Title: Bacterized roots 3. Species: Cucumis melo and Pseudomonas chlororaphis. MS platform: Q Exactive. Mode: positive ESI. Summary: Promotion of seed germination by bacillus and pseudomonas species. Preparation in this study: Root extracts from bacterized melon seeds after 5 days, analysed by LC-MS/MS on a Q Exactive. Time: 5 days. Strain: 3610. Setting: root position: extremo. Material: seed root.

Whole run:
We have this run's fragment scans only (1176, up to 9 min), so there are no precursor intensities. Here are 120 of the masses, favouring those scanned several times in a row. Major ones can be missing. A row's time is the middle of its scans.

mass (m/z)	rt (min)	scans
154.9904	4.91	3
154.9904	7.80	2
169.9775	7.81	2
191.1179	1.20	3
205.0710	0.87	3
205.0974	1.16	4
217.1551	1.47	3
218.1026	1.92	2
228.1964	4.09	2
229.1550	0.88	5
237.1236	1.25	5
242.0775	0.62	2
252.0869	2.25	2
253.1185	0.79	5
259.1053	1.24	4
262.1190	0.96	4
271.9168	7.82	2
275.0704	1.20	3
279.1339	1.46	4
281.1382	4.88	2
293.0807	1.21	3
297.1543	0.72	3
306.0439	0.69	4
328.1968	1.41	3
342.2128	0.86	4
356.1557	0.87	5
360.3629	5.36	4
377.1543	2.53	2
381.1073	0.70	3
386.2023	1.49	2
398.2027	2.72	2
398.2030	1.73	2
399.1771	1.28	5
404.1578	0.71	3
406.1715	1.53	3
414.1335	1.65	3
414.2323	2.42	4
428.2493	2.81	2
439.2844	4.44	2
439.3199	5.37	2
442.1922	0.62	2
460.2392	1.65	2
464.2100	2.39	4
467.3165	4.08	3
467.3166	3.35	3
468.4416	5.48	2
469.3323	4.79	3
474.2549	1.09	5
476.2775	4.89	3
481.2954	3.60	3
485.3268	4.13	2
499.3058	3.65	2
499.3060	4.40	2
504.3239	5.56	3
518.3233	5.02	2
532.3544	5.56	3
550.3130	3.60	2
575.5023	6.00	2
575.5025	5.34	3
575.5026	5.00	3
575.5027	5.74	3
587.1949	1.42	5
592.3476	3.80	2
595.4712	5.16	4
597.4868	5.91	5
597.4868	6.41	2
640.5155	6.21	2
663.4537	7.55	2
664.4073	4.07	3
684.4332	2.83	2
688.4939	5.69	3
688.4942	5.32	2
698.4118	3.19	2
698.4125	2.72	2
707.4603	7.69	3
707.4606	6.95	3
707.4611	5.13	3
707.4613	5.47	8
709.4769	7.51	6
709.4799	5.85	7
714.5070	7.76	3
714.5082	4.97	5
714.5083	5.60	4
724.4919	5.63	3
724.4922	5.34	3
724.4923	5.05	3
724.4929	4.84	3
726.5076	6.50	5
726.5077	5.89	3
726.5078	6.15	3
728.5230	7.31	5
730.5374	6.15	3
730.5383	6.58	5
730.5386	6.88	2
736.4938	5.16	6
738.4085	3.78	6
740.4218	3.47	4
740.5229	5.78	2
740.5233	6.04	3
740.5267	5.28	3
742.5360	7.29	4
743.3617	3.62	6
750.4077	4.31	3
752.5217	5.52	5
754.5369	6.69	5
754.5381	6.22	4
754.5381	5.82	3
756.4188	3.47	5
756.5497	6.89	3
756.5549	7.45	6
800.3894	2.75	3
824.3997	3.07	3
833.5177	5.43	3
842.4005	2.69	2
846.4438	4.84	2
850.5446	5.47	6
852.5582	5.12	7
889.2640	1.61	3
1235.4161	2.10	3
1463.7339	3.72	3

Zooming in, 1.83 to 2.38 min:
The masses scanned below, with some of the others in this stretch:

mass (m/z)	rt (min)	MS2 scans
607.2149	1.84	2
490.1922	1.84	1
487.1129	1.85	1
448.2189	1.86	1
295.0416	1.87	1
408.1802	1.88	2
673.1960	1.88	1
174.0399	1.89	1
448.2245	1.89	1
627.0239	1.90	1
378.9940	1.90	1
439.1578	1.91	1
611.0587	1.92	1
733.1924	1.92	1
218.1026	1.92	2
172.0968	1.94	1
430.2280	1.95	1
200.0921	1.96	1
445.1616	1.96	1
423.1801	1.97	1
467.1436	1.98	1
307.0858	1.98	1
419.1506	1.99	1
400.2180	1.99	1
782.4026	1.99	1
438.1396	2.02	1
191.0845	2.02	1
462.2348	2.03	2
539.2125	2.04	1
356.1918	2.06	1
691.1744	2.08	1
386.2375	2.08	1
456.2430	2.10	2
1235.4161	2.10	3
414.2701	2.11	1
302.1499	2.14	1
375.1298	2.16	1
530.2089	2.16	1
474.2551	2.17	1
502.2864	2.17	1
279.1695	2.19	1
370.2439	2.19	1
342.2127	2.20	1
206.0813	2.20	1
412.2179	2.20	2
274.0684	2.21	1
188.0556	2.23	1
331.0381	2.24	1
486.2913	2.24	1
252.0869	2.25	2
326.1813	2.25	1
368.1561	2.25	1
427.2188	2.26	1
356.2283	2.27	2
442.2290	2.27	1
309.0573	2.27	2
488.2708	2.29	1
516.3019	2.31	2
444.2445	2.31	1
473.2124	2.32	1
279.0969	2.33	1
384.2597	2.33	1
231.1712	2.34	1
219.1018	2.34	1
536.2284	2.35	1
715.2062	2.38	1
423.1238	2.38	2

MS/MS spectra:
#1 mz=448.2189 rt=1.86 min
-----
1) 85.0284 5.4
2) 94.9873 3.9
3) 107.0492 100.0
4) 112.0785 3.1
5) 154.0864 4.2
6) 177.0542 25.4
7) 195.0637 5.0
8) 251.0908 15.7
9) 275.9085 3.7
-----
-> Fragments with one fitting formula: 107.0492 C7H7O+, 85.0284 C4H5O2+.

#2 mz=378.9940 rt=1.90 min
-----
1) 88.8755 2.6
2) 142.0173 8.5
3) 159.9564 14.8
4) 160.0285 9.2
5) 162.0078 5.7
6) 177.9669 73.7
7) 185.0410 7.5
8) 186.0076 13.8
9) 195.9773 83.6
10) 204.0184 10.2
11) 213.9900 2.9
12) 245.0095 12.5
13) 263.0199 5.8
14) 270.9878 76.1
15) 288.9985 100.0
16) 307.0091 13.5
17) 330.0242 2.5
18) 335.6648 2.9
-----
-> Formula candidates: C9H13KN2O10P+ 0.24.

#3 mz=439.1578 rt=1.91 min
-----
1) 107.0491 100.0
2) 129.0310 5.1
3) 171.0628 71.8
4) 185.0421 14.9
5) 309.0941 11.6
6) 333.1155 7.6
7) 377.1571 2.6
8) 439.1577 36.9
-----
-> Composition C19H28NaO10+; not identified further. Likely class: Organooxygen compounds.
Fragment ions:
  107.0491 = C7H7O+
  129.0310 = C7H6NaO+
  171.0628 = C6H12NaO4+
  185.0421 = C6H10NaO5+
  309.0941 = C13H18NaO7+ (loss of C6H10O3)
  333.1155 = C12H22NaO9+ (loss of C7H6O)
  439.1577 = precursor

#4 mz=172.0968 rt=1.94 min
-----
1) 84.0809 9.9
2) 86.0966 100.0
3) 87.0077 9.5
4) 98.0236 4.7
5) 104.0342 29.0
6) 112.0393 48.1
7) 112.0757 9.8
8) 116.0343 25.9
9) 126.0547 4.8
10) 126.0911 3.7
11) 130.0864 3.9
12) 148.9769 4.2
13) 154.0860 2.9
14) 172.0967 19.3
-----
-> Composition C8H14NO3+; not identified further. May be an in-source fragment.
Fragment ions:
  84.0809 = C5H10N+ (loss of C3H4O3)
  86.0966 = C5H12N+ (loss of C3H2O3)
  87.0077 = C3H3O3+ (loss of C5H11N)
  98.0236 = C4H4NO2+ (loss of C4H10O)
  104.0342 = C3H6NO3+ (loss of C5H8)
  112.0393 = C5H6NO2+ (loss of C3H8O)
  112.0757 = C6H10NO+ (loss of C2H4O2)
  116.0343 = C4H6NO3+ (loss of C4H8)
  126.0547 = C6H8NO2+ (loss of C2H6O)
  172.0967 = precursor

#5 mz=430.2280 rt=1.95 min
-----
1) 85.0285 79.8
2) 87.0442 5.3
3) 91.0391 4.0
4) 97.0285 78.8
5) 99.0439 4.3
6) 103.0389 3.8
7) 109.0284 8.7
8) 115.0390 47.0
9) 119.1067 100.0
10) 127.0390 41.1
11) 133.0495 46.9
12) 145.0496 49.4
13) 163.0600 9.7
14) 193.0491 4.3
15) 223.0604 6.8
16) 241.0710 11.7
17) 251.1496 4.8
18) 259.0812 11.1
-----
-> Level 3: related to the [M+NH4]+ ion of 3-Hexenylvicianoside, CCC=CCCOC1OC(COC2OCC(O)C(O)C2O)C(O)C(O)C1O, with +H2O (+18.0106 Da). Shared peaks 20, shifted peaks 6. Ion formula C17H36NO11+. Treat the relationship as a lead only.
Fragment ions:
  85.0285 = C4H5O2+
  87.0442 = C4H7O2+
  91.0391 = C3H7O3+
  97.0285 = C5H5O2+
  99.0439 = C5H7O2+
  103.0389 = C4H7O3+
  109.0284 = C6H5O2+
  115.0390 = C5H7O3+
  119.1067 = C6H15O2+
  127.0390 = C6H7O3+
  133.0495 = C5H9O4+
  145.0496 = C6H9O4+
  163.0600 = C6H11O5+
  193.0491 = C10H9O4+
  223.0604 = C11H11O5+
  251.1496 = C11H23O6+ (loss of C6H13NO5)

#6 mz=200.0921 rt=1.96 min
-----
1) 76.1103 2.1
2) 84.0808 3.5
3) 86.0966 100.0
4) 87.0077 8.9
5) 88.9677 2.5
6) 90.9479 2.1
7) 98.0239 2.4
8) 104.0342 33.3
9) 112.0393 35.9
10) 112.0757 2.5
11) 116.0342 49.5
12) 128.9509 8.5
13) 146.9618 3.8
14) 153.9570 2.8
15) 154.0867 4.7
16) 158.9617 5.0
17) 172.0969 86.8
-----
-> Composition C9H14NO4+; not identified further. Likely class: Carboxylic acids and derivatives.
Fragment ions:
  86.0966 = C5H12N+ (loss of C4H2O4)
  87.0077 = C3H3O3+ (loss of C6H11NO)
  104.0342 = C3H6NO3+ (loss of C6H8O)
  112.0393 = C5H6NO2+ (loss of C4H8O2)
  116.0342 = C4H6NO3+ (loss of C5H8O)
  154.0867 = C8H12NO2+ (loss of CH2O2)
  172.0969 = C8H14NO3+ (loss of CO)

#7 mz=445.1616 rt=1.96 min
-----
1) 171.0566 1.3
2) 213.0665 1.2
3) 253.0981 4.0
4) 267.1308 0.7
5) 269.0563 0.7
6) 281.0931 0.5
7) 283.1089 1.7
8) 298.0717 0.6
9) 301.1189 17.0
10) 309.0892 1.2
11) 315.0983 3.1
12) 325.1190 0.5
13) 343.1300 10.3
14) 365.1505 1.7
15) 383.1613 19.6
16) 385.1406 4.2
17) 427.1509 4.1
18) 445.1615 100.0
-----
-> Ion C17H30N2NaO8S+, likely [M+Na]+ of C17H30N2O8S; structure open. Another ion of the same compound would help confirm this.
Fragment ions:
  171.0566 = C5H12N2NaOS+
  253.0981 = C10H18N2NaO2S+ (loss of C7H12O6)
  283.1089 = C11H20N2NaO3S+ (loss of C6H10O5)
  315.0983 = C11H20N2NaO5S+ (loss of C6H10O3)
  343.1300 = C13H24N2NaO5S+ (loss of C4H6O3)
  365.1505 = C16H26N2NaO4S+ (loss of CH4O4)
  383.1613 = C16H28N2NaO5S+ (loss of CH2O3)
  385.1406 = C15H26N2NaO6S+ (loss of C2H4O2)
  427.1509 = C17H28N2NaO7S+ (loss of H2O)
  445.1615 = precursor

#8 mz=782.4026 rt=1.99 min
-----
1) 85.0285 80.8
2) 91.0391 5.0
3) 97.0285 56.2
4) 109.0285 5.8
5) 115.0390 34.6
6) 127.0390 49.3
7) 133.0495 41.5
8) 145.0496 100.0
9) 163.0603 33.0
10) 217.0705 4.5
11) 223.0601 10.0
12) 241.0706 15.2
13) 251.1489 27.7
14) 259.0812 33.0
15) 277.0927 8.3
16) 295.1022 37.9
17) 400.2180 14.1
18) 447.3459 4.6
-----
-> Ion C32H64NO20+, likely [2M+NH4]+ of C16H30O10; structure open. Likely class: Fatty Acyls. Another ion of the same compound would help confirm this.
Fragment ions:
  85.0285 = C4H5O2+
  91.0391 = C3H7O3+
  97.0285 = C5H5O2+
  109.0285 = C6H5O2+
  115.0390 = C5H7O3+
  127.0390 = C6H7O3+
  133.0495 = C5H9O4+
  145.0496 = C6H9O4+
  163.0603 = C6H11O5+
  217.0705 = C9H13O6+
  223.0601 = C11H11O5+
  241.0706 = C11H13O6+
  251.1489 = C11H23O6+
  259.0812 = C11H15O7+
  277.0927 = C11H17O8+
  295.1022 = C11H19O9+
  400.2180 = C16H34NO10+

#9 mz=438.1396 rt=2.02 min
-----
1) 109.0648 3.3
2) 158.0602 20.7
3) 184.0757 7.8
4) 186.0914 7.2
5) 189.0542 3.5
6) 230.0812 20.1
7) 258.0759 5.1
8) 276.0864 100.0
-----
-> Composition C20H24NO10+; not identified further.
Fragment ions:
  158.0602 = C10H8NO+
  184.0757 = C12H10NO+
  186.0914 = C12H12NO+
  230.0812 = C13H12NO3+
  258.0759 = C14H12NO4+ (loss of C6H12O6)
  276.0864 = C14H14NO5+ (loss of C6H10O5)

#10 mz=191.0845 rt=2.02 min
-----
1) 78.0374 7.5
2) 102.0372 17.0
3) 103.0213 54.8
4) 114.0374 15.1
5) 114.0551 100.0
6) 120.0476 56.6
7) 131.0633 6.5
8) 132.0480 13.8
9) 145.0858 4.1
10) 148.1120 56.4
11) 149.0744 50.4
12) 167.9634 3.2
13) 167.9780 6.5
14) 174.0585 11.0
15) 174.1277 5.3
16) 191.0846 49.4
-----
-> Ion C7H15N2O2S+, likely [M+H]+ of C7H14N2O2S; structure open. Likely class: Carboxylic acids and derivatives.
Fragment ions:
  78.0374 = C2H8NS+ (loss of C5H7NO2)
  102.0372 = C4H8NS+ (loss of C3H7NO2)
  103.0213 = C4H7OS+ (loss of C3H8N2O)
  114.0374 = C5H8NS+ (loss of C2H7NO2)
  114.0551 = C5H8NO2+ (loss of C2H7NS)
  120.0476 = C4H10NOS+ (loss of C3H5NO)
  131.0633 = C5H11N2S+ (loss of C2H4O2)
  132.0480 = C5H10NOS+ (loss of C2H5NO)
  149.0744 = C5H13N2OS+ (loss of C2H2O)
  174.0585 = C7H12NO2S+ (loss of NH3)
  191.0846 = precursor
Ranked candidates for C7H14N2O2S [M+H]+:
  S-[2-(3-aminopropanoylamino)ethyl] ethanethioate, CC(=O)SCCNC(=O)CCN 0.38
  CC(=O)NCCC(=O)SCCN (in silico) 0.04
  none of these 0.58

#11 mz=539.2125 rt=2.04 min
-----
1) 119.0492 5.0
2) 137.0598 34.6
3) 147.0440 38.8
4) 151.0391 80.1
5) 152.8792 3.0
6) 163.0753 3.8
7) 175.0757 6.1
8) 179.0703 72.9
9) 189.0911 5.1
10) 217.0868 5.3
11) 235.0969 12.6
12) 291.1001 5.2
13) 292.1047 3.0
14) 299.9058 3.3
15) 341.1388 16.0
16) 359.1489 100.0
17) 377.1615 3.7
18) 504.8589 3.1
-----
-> Ion C26H35O12+, likely [M+H]+ of C26H34O12; structure open.
Fragment ions:
  119.0492 = C8H7O+
  137.0598 = C8H9O2+
  147.0440 = C9H7O2+
  151.0391 = C8H7O3+
  175.0757 = C11H11O2+
  179.0703 = C10H11O3+
  189.0911 = C12H13O2+
  217.0868 = C13H13O3+
  235.0969 = C13H15O4+
  341.1388 = C20H21O5+ (loss of C6H14O7)
  359.1489 = C20H23O6+ (loss of C6H12O6)

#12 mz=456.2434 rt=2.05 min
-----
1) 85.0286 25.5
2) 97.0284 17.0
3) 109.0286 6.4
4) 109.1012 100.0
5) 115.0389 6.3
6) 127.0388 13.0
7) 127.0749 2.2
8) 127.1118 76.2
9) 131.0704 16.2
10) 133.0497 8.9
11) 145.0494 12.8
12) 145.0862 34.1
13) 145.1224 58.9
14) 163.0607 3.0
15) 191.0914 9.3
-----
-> Ion C19H38NO11+, likely [M+NH4]+ of C19H34O11; structure open. Likely class: Fatty Acyls.
Fragment ions:
  85.0286 = C4H5O2+
  97.0284 = C5H5O2+
  109.0286 = C6H5O2+
  109.1012 = C8H13+
  115.0389 = C5H7O3+
  127.0388 = C6H7O3+
  127.1118 = C8H15O+
  131.0704 = C6H11O3+
  133.0497 = C5H9O4+
  145.0494 = C6H9O4+
  145.0862 = C7H13O3+
  145.1224 = C8H17O2+
  191.0914 = C8H15O5+

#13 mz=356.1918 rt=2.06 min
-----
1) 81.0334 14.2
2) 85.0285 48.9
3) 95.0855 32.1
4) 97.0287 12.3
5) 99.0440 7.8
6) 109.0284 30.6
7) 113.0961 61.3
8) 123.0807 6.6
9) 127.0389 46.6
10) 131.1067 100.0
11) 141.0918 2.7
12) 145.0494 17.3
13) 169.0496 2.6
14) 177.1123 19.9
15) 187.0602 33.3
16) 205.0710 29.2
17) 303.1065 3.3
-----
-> Ion C14H30NO9+, likely [M+NH4]+ of C14H26O9; structure open. This scan alone may not settle the call.
Fragment ions:
  81.0334 = C5H5O+
  85.0285 = C4H5O2+
  95.0855 = C7H11+
  97.0287 = C5H5O2+
  99.0440 = C5H7O2+
  109.0284 = C6H5O2+
  113.0961 = C7H13O+
  123.0807 = C8H11O+
  127.0389 = C6H7O3+
  131.1067 = C7H15O2+
  145.0494 = C6H9O4+
  177.1123 = C8H17O4+ (loss of C6H13NO5)
  187.0602 = C8H11O5+

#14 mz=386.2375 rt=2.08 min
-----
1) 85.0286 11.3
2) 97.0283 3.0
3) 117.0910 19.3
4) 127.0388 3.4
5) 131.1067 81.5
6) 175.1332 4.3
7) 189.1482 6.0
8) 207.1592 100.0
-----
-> Ion C16H36NO9+, likely [M+NH4]+ of C16H32O9; structure open.
Fragment ions:
  85.0286 = C4H5O2+
  117.0910 = C6H13O2+
  131.1067 = C7H15O2+
  175.1332 = C9H19O3+
  189.1482 = C10H21O3+ (loss of C6H15NO6)
  207.1592 = C10H23O4+ (loss of C6H13NO5)

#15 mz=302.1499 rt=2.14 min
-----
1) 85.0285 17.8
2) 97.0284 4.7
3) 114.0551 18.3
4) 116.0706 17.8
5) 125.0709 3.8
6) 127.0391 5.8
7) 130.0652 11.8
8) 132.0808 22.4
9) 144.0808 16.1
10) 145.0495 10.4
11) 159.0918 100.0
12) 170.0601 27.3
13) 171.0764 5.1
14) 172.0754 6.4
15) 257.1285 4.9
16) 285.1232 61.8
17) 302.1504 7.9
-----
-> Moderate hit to trp-pro, c1ccc2c(CC(N)C(=O)N3CCCC3C(=O)O)c[nH]c2c1; C16H19N3O3 as [M+H]+. The formula is firmer than the structure. (Organic acids and derivatives > Carboxylic acids and derivatives).
Fragment ions:
  132.0808 = C9H10N+ (loss of C7H10N2O3)
  144.0808 = C10H10N+ (loss of C6H10N2O3)
  159.0918 = C10H11N2+ (loss of C6H9NO3)
  170.0601 = C11H8NO+ (loss of C5H12N2O2)
  257.1285 = C15H17N2O2+ (loss of CH3NO)
  285.1232 = C16H17N2O3+ (loss of NH3)
  302.1504 = precursor

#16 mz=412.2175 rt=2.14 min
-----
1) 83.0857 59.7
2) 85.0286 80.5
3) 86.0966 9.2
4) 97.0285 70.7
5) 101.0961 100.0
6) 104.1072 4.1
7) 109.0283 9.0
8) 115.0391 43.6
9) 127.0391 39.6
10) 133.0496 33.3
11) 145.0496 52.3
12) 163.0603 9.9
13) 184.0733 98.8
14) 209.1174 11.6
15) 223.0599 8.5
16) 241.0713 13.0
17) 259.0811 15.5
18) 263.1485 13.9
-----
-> Fragments with one fitting formula: 163.0603 C6H11O5+, 127.0391 C6H7O3+, 115.0391 C5H7O3+, 101.0961 C6H13O+, 97.0285 C5H5O2+, 86.0966 C5H12N+, 85.0286 C4H5O2+, 83.0857 C6H11+.

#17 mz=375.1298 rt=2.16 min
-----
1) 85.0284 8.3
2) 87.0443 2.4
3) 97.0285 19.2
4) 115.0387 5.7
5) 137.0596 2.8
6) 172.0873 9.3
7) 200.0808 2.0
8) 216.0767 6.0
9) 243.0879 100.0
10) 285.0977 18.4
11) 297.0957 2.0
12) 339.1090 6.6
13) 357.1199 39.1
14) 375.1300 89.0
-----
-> Ion C17H19N4O6+, likely [M+H]+ of C17H18N4O6; structure open. Likely class: Pteridines and derivatives.
Fragment ions:
  85.0284 = C4H5O2+
  97.0285 = C5H5O2+
  115.0387 = C5H7O3+
  172.0873 = C10H10N3+
  216.0767 = C11H10N3O2+ (loss of C6H9NO4)
  243.0879 = C12H11N4O2+ (loss of C5H8O4)
  285.0977 = C14H13N4O3+ (loss of C3H6O3)
  339.1090 = C17H15N4O4+ (loss of 2 H2O)
  357.1199 = C17H17N4O5+ (loss of H2O)
  375.1300 = precursor

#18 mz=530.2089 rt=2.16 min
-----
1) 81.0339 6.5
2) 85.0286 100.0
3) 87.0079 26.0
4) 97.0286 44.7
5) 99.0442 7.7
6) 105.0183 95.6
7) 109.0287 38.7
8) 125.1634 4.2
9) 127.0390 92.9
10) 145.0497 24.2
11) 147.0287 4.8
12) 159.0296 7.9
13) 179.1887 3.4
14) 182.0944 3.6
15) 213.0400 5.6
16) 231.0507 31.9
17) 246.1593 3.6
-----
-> Ion C20H36NO15+, likely [M+NH4]+ of C20H32O15; structure open.
Fragment ions:
  81.0339 = C5H5O+
  85.0286 = C4H5O2+
  87.0079 = C3H3O3+
  97.0286 = C5H5O2+
  99.0442 = C5H7O2+
  105.0183 = C3H5O4+
  109.0287 = C6H5O2+
  127.0390 = C6H7O3+
  145.0497 = C6H9O4+
  147.0287 = C5H7O5+
  159.0296 = C6H7O5+
  213.0400 = C9H9O6+
  231.0507 = C9H11O7+

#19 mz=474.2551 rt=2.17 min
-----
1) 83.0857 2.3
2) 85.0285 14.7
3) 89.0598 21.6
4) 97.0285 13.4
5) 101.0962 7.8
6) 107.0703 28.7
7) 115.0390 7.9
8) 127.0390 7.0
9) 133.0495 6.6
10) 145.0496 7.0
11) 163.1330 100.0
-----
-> Ion C19H40NO12+, likely [M+NH4]+ of C19H36O12; structure open. Likely class: Organooxygen compounds.
Fragment ions:
  85.0285 = C4H5O2+
  89.0598 = C4H9O2+
  97.0285 = C5H5O2+
  101.0962 = C6H13O+
  107.0703 = C4H11O3+
  115.0390 = C5H7O3+
  127.0390 = C6H7O3+
  133.0495 = C5H9O4+
  145.0496 = C6H9O4+
  163.1330 = C8H19O3+

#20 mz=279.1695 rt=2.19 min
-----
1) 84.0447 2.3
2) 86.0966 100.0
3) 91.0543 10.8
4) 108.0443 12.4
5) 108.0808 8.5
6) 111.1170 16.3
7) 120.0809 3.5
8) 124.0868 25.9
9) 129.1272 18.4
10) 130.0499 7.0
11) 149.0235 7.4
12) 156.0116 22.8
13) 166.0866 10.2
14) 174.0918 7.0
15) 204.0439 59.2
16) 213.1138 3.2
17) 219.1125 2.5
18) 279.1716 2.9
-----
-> Ion C15H23N2O3+, likely [M+H]+ of C15H22N2O3; structure open.
Fragment ions:
  86.0966 = C5H12N+ (loss of C10H11NO3)
  91.0543 = C7H7+ (loss of C8H16N2O3)
  108.0443 = C6H6NO+ (loss of C9H17NO2)
  108.0808 = C7H10N+ (loss of C8H13NO3)
  111.1170 = C8H15+ (loss of C7H8N2O3)
  129.1272 = C8H17O+ (loss of C7H6N2O2)
  130.0499 = C5H8NO3+ (loss of C10H15N)
  149.0235 = C8H5O3+ (loss of C7H18N2)
  166.0866 = C9H12NO2+ (loss of C6H11NO)
  174.0918 = C11H12NO+ (loss of C4H11NO2)
  279.1716 = precursor
Ranked candidates for C15H22N2O3 [M+H]+:
  H-Ile-Phe, CCC(C)C(N)C(=O)NC(Cc1ccccc1)C(=O)O 0.16
  H-Leu-Phe-OH, CC(C)CC(N)C(=O)NC(Cc1ccccc1)C(=O)O 0.12
  none of these 0.72

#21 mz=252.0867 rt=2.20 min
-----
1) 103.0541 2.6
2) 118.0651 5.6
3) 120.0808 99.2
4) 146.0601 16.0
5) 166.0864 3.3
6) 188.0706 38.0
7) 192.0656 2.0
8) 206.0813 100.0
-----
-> [M+H]+ of C12H13NO5, probably n-carboxyacetyl-d-phenylalanine, O=C(O)CC(=O)NC(Cc1ccccc1)C(=O)O. Likely class: Carboxylic acids and derivatives.
Fragment ions:
  118.0651 = C8H8N+ (loss of C4H6O5)
  120.0808 = C8H10N+ phenylalanine immonium
  146.0601 = C9H8NO+ (loss of C3H6O4)
  188.0706 = C11H10NO2+ (loss of CH2O2 + H2O)
  206.0813 = C11H12NO3+ (loss of CH2O2)
Ranked candidates for C12H13NO5 [M+H]+:
  n-carboxyacetyl-d-phenylalanine, O=C(O)CC(=O)NC(Cc1ccccc1)C(=O)O 0.75
  none of these 0.25

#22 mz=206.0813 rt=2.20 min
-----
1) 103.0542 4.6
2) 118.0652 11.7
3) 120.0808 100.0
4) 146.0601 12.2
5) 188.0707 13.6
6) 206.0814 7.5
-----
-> Composition C11H12NO3+; not identified further. May be an in-source fragment.
Fragment ions:
  103.0542 = C8H7+ (loss of C3H5NO3)
  118.0652 = C8H8N+ (loss of C3H4O3)
  120.0808 = C8H10N+ (loss of C3H2O3)
  146.0601 = C9H8NO+ (loss of C2H4O2)
  188.0707 = C11H10NO2+ (loss of H2O)
  206.0814 = precursor

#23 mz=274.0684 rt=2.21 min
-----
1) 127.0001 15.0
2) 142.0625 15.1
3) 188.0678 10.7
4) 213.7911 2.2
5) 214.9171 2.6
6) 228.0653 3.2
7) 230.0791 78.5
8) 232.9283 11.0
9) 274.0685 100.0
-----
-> Elutes with scan 21, and the two masses fit one molecule, C12H13NO5, as [M+H]+ there and [M+Na]+ here. [M+Na]+ of C12H13NO5, probably n-carboxyacetyl-d-phenylalanine, O=C(O)CC(=O)NC(Cc1ccccc1)C(=O)O. Likely class: Carboxylic acids and derivatives.
Fragment ions:
  127.0001 = C3H4NaO4+ (loss of C9H9NO)
  142.0625 = C8H9NNa+ (loss of C4H4O5)
  188.0678 = C9H11NNaO2+ (loss of C3H2O3)
  230.0791 = C11H13NNaO3+ (loss of CO2)
  274.0685 = precursor
Ranked candidates for C12H13NO5 [M+Na]+:
  n-carboxyacetyl-d-phenylalanine, O=C(O)CC(=O)NC(Cc1ccccc1)C(=O)O 0.76
  none of these 0.24

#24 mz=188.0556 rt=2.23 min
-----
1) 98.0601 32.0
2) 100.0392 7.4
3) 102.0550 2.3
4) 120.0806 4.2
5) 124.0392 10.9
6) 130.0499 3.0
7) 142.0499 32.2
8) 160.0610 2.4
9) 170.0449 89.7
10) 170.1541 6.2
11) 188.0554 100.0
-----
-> Composition C7H10NO5+; not identified further.
Fragment ions:
  98.0601 = C5H8NO+ (loss of C2H2O4)
  100.0392 = C4H6NO2+ (loss of C3H4O3)
  124.0392 = C6H6NO2+ (loss of CH2O2 + H2O)
  142.0499 = C6H8NO3+ (loss of CH2O2)
  170.0449 = C7H8NO4+ (loss of H2O)
  188.0554 = precursor

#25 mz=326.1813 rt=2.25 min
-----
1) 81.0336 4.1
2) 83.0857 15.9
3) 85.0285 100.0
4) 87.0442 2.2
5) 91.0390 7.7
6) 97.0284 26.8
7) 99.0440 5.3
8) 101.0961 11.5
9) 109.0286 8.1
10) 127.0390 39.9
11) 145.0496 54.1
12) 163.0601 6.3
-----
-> Ion C13H28NO8+, likely [M+NH4]+ of C13H24O8; structure open.
Fragment ions:
  81.0336 = C5H5O+
  83.0857 = C6H11+
  85.0285 = C4H5O2+
  91.0390 = C3H7O3+
  97.0284 = C5H5O2+
  99.0440 = C5H7O2+
  101.0961 = C6H13O+
  109.0286 = C6H5O2+
  127.0390 = C6H7O3+
  145.0496 = C6H9O4+
  163.0601 = C6H11O5+ (loss of C7H17NO3)

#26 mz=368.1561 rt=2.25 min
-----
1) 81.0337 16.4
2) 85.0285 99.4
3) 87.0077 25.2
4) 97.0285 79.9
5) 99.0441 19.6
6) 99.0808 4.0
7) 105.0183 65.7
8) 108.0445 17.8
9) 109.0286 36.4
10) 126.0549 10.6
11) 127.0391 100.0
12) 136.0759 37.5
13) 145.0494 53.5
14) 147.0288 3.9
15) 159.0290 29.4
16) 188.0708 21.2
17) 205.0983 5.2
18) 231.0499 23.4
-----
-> Composition C14H26NO10+; not identified further.
Fragment ions:
  81.0337 = C5H5O+
  85.0285 = C4H5O2+
  87.0077 = C3H3O3+
  97.0285 = C5H5O2+
  99.0441 = C5H7O2+
  99.0808 = C6H11O+
  105.0183 = C3H5O4+
  109.0286 = C6H5O2+
  127.0391 = C6H7O3+
  145.0494 = C6H9O4+
  159.0290 = C6H7O5+
  188.0708 = C11H10NO2+

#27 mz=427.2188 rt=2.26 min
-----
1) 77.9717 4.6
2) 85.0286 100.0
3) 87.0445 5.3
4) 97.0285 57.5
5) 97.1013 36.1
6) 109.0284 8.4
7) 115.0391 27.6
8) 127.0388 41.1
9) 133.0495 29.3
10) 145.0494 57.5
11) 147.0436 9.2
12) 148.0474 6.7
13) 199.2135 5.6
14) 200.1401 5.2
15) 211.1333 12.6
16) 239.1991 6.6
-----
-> Ion C18H35O11+, likely [M+H]+ of C18H34O11; structure open. Likely class: Fatty Acyls.
Fragment ions:
  85.0286 = C4H5O2+
  87.0445 = C4H7O2+
  97.0285 = C5H5O2+
  97.1013 = C7H13+
  109.0284 = C6H5O2+
  115.0391 = C5H7O3+
  127.0388 = C6H7O3+
  133.0495 = C5H9O4+
  145.0494 = C6H9O4+
  147.0436 = C9H7O2+
  211.1333 = C12H19O3+

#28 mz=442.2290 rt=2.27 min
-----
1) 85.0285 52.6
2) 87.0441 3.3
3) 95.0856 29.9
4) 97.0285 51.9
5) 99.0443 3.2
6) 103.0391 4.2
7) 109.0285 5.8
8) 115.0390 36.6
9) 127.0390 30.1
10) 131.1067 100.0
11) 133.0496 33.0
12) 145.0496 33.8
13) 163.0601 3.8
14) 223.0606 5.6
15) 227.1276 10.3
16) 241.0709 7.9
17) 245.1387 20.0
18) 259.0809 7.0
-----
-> Ion C18H36NO11+, likely [M+NH4]+ of C18H32O11; structure open. Likely class: Fatty Acyls.
Fragment ions:
  85.0285 = C4H5O2+
  95.0856 = C7H11+
  97.0285 = C5H5O2+
  103.0391 = C4H7O3+
  109.0285 = C6H5O2+
  115.0390 = C5H7O3+
  127.0390 = C6H7O3+
  131.1067 = C7H15O2+
  133.0496 = C5H9O4+
  145.0496 = C6H9O4+
  223.0606 = C11H11O5+
  227.1276 = C12H19O4+
  241.0709 = C11H13O6+
  245.1387 = C12H21O5+ (loss of C6H15NO6)

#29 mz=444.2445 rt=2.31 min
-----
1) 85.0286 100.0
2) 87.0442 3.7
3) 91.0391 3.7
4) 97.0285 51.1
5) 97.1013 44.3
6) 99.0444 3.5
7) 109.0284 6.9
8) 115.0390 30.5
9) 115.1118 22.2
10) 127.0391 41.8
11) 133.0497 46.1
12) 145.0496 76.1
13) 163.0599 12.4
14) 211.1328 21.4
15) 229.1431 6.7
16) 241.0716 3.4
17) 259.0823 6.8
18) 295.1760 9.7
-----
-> Elutes with scan 27, and together they fit one molecule, C18H34O11, as [M+H]+ there and [M+NH4]+ here. So this ion is probably C18H38NO11+.
Fragment ions:
  85.0286 = C4H5O2+
  97.0285 = C5H5O2+
  97.1013 = C7H13+
  109.0284 = C6H5O2+
  115.0390 = C5H7O3+
  115.1118 = C7H15O+
  127.0391 = C6H7O3+
  133.0497 = C5H9O4+
  145.0496 = C6H9O4+
  163.0599 = C6H11O5+
  211.1328 = C12H19O3+
  229.1431 = C12H21O4+
  295.1760 = C13H27O7+ (loss of C5H11NO4)

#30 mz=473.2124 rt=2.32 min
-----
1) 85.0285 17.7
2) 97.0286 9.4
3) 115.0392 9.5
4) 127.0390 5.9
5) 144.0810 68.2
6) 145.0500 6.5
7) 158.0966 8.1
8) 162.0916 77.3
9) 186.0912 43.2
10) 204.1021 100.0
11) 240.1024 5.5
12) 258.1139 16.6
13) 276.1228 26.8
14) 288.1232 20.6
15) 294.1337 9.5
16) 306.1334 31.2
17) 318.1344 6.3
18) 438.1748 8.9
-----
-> Ion C21H33N2O10+, likely [M+NH4]+ of C21H29NO10; structure open.
Fragment ions:
  85.0285 = C4H5O2+
  97.0286 = C5H5O2+
  115.0392 = C5H7O3+
  127.0390 = C6H7O3+
  144.0810 = C10H10N+
  145.0500 = C6H9O4+
  158.0966 = C11H12N+
  162.0916 = C10H12NO+
  186.0912 = C12H12NO+
  204.1021 = C12H14NO2+
  240.1024 = C15H14NO2+
  276.1228 = C15H18NO4+ (loss of C6H15NO6)
  294.1337 = C15H20NO5+ (loss of C6H13NO5)
  306.1334 = C16H20NO5+ (loss of C5H13NO5)
  438.1748 = C21H28NO9+ (loss of H2O + NH3)

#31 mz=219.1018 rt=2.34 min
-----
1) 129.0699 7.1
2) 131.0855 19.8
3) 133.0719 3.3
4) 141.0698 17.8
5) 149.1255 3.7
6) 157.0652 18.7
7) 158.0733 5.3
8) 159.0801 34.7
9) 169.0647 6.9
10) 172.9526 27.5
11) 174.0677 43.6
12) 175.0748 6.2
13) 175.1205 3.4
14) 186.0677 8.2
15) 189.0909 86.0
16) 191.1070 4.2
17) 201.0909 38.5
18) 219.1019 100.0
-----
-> Composition C13H15O3+; not identified further.
Fragment ions:
  129.0699 = C10H9+ (loss of C3H6O3)
  131.0855 = C10H11+ (loss of C3H4O3)
  141.0698 = C11H9+ (loss of C2H6O3)
  157.0652 = C11H9O+ (loss of C2H6O2)
  159.0801 = C11H11O+ (loss of C2H4O2)
  169.0647 = C12H9O+
  174.0677 = C11H10O2+•
  175.0748 = C11H11O2+ (loss of C2H4O)
  189.0909 = C12H13O2+ (loss of CH2O)
  191.1070 = C12H15O2+ (loss of CO)
  201.0909 = C13H13O2+ (loss of H2O)
  219.1019 = precursor

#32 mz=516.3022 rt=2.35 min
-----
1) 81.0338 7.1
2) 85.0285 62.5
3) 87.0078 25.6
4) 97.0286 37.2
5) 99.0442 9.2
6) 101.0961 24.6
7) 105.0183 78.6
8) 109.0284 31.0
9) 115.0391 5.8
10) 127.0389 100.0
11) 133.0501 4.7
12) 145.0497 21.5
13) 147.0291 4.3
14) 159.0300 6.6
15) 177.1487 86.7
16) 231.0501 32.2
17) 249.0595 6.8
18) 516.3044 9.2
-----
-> Ion C22H46NO12+, likely [M+NH4]+ of C22H42O12; structure open.
Fragment ions:
  81.0338 = C5H5O+
  85.0285 = C4H5O2+
  87.0078 = C3H3O3+
  97.0286 = C5H5O2+
  99.0442 = C5H7O2+
  101.0961 = C6H13O+
  105.0183 = C3H5O4+
  109.0284 = C6H5O2+
  115.0391 = C5H7O3+
  127.0389 = C6H7O3+
  133.0501 = C5H9O4+
  145.0497 = C6H9O4+
  147.0291 = C5H7O5+
  177.1487 = C9H21O3+
  231.0501 = C9H11O7+
  249.0595 = C9H13O8+
  516.3044 = precursor

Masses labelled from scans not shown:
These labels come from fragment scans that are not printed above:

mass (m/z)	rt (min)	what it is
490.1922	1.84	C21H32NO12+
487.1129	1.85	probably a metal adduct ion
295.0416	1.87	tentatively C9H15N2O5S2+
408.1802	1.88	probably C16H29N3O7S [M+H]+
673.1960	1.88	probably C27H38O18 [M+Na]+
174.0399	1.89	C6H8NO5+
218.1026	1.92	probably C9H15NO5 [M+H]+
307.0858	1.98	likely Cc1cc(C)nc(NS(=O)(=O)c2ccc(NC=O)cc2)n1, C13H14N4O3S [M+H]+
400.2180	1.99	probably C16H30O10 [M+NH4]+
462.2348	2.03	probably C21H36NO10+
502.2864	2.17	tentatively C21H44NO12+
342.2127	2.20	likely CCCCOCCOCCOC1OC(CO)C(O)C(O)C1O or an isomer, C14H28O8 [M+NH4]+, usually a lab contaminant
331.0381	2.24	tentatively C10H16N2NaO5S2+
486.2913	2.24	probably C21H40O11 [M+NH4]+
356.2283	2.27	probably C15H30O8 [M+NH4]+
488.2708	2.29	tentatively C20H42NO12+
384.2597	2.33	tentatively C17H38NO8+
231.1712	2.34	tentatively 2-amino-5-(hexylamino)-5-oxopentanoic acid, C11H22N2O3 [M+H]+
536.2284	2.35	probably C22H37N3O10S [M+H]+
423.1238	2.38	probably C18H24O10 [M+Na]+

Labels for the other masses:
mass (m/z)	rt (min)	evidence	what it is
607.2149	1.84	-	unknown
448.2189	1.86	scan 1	unknown
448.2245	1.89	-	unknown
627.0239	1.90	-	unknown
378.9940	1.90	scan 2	unknown
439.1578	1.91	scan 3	C19H28NaO10+
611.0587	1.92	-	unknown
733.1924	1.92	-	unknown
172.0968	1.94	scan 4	C8H14NO3+
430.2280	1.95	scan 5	C17H36NO11+
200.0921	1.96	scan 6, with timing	probably [M+H-H2O]+ of the molecule that gives 218.1026 (C9H15NO5)
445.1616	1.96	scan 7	probably C17H30N2O8S [M+Na]+
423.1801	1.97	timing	probably [M+H]+ of the molecule that gives 445.1616 (C17H30N2O8S)
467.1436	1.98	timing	probably [M+2Na-H]+ of the molecule that gives 445.1616 (C17H30N2O8S)
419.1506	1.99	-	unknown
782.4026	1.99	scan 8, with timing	probably [2M+NH4]+ of the molecule that gives 400.2180 (C16H30O10)
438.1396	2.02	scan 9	C20H24NO10+
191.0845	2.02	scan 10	probably C7H14N2O2S [M+H]+
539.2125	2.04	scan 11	probably C26H34O12 [M+H]+
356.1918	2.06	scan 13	probably C14H26O9 [M+NH4]+
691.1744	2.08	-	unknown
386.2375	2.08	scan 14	probably C16H32O9 [M+NH4]+
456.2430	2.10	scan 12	probably C19H34O11 [M+NH4]+
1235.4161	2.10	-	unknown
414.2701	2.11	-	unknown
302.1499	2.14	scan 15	tentatively trp-pro or an isomer, C16H19N3O3 [M+H]+
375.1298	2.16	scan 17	probably C17H18N4O6 [M+H]+
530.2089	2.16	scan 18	probably C20H32O15 [M+NH4]+
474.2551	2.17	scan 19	probably C19H36O12 [M+NH4]+
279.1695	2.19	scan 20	probably C15H22N2O3 [M+H]+
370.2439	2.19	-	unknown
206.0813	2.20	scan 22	C11H12NO3+
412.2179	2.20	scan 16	unknown
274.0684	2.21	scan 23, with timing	probably [M+Na]+ of the molecule that gives 252.0869 (likely n-carboxyacetyl-d-phenylalanine)
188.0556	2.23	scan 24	C7H10NO5+
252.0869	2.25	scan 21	likely n-carboxyacetyl-d-phenylalanine, C12H13NO5 [M+H]+
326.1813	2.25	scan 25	probably C13H24O8 [M+NH4]+
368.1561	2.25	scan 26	C14H26NO10+
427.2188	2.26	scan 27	probably C18H34O11 [M+H]+
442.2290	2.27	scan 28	probably C18H32O11 [M+NH4]+
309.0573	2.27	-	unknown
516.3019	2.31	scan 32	probably C22H42O12 [M+NH4]+
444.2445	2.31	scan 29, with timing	probably [M+NH4]+ of the molecule that gives 427.2188 (C18H34O11)
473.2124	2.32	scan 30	probably C21H29NO10 [M+NH4]+
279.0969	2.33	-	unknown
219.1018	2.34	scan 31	C13H15O3+
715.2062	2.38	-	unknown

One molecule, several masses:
- At 1.92 min, 2 masses probably come from one molecule, C9H15NO5: 218.1026 [M+H]+ and 200.0921 [M+H-H2O]+.
- At 1.96 min, 3 masses probably come from one molecule, C17H30N2O8S: 445.1616 [M+Na]+, 423.1801 [M+H]+ and 467.1436 [M+2Na-H]+.
- At 1.99 min, 2 masses probably come from one molecule, C16H30O10: 400.2180 [M+NH4]+ and 782.4026 [2M+NH4]+.
- At 2.25 min, 2 masses probably come from one molecule, likely n-carboxyacetyl-d-phenylalanine (C12H13NO5): 252.0869 [M+H]+ and 274.0684 [M+Na]+.
- At 2.26 min, 2 masses probably come from one molecule, C18H34O11: 427.2188 [M+H]+ and 444.2445 [M+NH4]+.